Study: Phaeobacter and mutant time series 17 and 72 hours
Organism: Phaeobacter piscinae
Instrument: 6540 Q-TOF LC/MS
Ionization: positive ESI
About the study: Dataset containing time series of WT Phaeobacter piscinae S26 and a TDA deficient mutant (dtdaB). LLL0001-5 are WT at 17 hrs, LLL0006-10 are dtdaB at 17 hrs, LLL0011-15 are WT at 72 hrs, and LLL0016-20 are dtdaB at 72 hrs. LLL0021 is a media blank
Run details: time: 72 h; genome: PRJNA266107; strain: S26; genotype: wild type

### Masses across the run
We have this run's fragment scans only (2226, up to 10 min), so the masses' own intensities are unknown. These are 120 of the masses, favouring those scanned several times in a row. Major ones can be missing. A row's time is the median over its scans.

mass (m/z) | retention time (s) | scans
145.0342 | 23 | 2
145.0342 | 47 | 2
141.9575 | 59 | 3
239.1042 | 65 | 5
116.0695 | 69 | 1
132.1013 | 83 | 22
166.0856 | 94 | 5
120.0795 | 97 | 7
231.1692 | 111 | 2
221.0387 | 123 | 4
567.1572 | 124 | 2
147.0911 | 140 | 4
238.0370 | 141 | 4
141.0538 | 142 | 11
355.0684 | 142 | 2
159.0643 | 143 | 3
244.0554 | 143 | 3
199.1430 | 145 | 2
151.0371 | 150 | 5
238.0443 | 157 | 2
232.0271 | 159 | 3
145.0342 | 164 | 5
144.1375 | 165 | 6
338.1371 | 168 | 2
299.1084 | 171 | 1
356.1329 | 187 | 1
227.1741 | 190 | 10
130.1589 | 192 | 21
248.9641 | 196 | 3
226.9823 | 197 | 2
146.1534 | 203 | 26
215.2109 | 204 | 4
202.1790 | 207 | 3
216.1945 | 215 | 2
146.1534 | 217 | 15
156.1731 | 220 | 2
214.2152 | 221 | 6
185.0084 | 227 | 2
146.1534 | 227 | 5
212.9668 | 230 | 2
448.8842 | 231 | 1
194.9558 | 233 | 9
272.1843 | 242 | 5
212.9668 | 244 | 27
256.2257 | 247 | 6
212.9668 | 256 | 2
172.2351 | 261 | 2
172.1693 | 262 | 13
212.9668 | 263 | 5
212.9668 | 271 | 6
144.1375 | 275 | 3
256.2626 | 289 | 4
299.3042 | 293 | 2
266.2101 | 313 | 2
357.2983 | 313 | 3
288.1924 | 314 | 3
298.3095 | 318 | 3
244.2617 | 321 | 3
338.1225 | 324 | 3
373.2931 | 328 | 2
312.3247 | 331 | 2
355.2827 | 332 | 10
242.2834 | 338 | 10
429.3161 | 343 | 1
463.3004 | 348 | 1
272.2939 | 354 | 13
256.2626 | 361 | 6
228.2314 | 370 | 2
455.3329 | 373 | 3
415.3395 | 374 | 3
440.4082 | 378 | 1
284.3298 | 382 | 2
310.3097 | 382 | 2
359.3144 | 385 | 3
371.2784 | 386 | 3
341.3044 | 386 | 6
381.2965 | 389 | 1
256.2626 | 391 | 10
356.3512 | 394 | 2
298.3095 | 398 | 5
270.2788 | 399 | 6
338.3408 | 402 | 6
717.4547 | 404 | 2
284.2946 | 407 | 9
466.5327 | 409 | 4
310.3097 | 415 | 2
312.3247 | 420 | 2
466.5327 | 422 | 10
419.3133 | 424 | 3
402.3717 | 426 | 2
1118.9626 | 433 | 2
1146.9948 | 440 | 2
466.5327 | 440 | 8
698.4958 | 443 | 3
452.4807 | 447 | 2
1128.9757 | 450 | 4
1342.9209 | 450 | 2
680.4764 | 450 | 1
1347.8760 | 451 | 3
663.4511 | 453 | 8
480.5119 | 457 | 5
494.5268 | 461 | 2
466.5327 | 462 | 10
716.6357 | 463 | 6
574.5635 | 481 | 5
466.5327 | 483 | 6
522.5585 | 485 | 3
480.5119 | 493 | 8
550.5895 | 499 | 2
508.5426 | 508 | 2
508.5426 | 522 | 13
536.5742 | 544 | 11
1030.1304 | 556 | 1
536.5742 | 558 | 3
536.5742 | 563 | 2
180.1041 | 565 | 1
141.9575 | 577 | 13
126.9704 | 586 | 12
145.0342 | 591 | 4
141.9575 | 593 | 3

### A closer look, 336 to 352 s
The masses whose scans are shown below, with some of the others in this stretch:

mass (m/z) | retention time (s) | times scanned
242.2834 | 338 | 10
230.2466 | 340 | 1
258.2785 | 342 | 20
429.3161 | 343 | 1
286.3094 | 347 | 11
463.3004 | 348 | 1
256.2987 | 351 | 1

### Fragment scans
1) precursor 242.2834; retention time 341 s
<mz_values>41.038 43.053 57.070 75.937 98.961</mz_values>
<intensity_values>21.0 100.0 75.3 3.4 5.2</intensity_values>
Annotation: Composition C16H36N+; not identified further. (p = 1.00). Likely class: Organonitrogen compounds.
Assigned peaks:
  41.038 C3H5+
  43.053 C3H7+
  57.070 C4H9+

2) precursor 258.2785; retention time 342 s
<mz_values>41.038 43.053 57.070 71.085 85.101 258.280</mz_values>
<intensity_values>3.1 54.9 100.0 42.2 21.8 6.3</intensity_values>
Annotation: Composition C16H36NO+; not identified further. (p = 0.99).
Assigned peaks:
  43.053 C3H7+
  57.070 C4H9+
  71.085 C5H11+
  85.101 C6H13+
  258.280 precursor

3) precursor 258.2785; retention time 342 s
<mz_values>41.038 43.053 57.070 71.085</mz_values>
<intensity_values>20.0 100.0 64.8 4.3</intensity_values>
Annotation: Composition C16H36NO+; not identified further. (p = 0.96).
Assigned peaks:
  41.038 C3H5+
  43.053 C3H7+
  57.070 C4H9+
  71.085 C5H11+

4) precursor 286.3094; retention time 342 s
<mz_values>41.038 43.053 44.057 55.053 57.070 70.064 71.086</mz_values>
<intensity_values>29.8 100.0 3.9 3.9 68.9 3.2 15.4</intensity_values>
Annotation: Composition C18H40NO+; not identified further. (p = 0.93).
Assigned peaks:
  41.038 C3H5+
  43.053 C3H7+
  57.070 C4H9+
  71.086 C5H11+

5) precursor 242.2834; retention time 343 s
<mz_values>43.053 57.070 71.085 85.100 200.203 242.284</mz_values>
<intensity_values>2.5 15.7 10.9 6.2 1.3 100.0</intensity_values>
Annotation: Composition C16H36N+; not identified further. (p = 1.00). Likely class: Organonitrogen compounds.
Assigned peaks:
  43.053 C3H7+
  57.070 C4H9+
  71.085 C5H11+
  85.100 C6H13+
  242.284 precursor

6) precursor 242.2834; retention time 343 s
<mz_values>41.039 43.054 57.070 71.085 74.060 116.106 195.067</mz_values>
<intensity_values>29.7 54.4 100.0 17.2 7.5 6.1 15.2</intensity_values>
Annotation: Composition C16H36N+; not identified further. (p = 1.00). Likely class: Organonitrogen compounds.
Assigned peaks:
  41.039 C3H5+
  43.054 C3H7+
  57.070 C4H9+
  71.085 C5H11+

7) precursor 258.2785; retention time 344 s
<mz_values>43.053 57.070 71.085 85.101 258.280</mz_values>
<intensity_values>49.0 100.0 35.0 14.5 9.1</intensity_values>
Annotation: Composition C16H36NO+; not identified further. (p = 0.99).
Assigned peaks:
  43.053 C3H7+
  57.070 C4H9+
  71.085 C5H11+
  85.101 C6H13+
  258.280 precursor

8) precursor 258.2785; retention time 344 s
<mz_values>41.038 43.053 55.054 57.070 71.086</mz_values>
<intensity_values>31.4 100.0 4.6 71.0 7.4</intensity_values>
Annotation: Composition C16H36NO+; not identified further. (p = 0.96).
Assigned peaks:
  41.038 C3H5+
  43.053 C3H7+
  55.054 C4H7+
  57.070 C4H9+
  71.086 C5H11+

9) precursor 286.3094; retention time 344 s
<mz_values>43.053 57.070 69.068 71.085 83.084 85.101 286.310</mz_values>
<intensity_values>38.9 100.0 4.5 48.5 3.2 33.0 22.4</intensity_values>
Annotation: Composition C18H40NO+; not identified further. (p = 1.00).
Assigned peaks:
  43.053 C3H7+
  57.070 C4H9+
  71.085 C5H11+
  85.101 C6H13+
  286.310 precursor

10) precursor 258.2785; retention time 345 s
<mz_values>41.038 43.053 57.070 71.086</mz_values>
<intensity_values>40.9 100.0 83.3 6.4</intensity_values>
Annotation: Composition C16H36NO+; not identified further. (p = 0.96).
Assigned peaks:
  41.038 C3H5+
  43.053 C3H7+
  57.070 C4H9+
  71.086 C5H11+

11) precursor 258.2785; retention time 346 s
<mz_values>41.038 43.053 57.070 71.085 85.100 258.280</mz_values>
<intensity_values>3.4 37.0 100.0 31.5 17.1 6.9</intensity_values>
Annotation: Composition C16H36NO+; not identified further. (p = 0.99).
Assigned peaks:
  43.053 C3H7+
  57.070 C4H9+
  71.085 C5H11+
  85.100 C6H13+
  258.280 precursor

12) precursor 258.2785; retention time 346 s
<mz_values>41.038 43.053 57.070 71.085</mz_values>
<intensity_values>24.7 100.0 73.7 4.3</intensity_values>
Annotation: Composition C16H36NO+; not identified further. (p = 0.96).
Assigned peaks:
  41.038 C3H5+
  43.053 C3H7+
  57.070 C4H9+
  71.085 C5H11+

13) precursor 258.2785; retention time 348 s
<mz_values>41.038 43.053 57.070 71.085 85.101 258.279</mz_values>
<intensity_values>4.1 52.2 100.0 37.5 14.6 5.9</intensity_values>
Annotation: Composition C16H36NO+; not identified further. (p = 0.99).
Assigned peaks:
  41.038 C3H5+
  43.053 C3H7+
  57.070 C4H9+
  71.085 C5H11+
  85.101 C6H13+
  258.279 precursor

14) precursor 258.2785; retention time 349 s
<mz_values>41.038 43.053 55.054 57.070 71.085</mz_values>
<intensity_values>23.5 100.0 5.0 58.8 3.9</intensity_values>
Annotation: Composition C16H36NO+; not identified further. (p = 0.96).
Assigned peaks:
  41.038 C3H5+
  43.053 C3H7+
  55.054 C4H7+
  57.070 C4H9+

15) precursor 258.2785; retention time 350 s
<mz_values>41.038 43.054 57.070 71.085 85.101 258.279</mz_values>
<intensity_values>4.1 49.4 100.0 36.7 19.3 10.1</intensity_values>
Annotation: Composition C16H36NO+; not identified further. (p = 0.99).
Assigned peaks:
  41.038 C3H5+
  43.054 C3H7+
  57.070 C4H9+
  71.085 C5H11+
  85.101 C6H13+
  258.279 precursor

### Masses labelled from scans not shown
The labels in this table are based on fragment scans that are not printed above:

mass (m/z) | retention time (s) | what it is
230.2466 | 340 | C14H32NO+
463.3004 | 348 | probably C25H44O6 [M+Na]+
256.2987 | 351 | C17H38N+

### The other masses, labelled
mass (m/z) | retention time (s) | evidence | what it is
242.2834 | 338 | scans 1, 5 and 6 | C16H36N+
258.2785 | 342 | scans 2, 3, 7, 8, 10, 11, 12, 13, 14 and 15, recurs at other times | C16H36NO+ (perhaps background, or a peak's tail)
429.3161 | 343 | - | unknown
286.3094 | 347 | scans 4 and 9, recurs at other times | C18H40NO+ (perhaps background, or a peak's tail)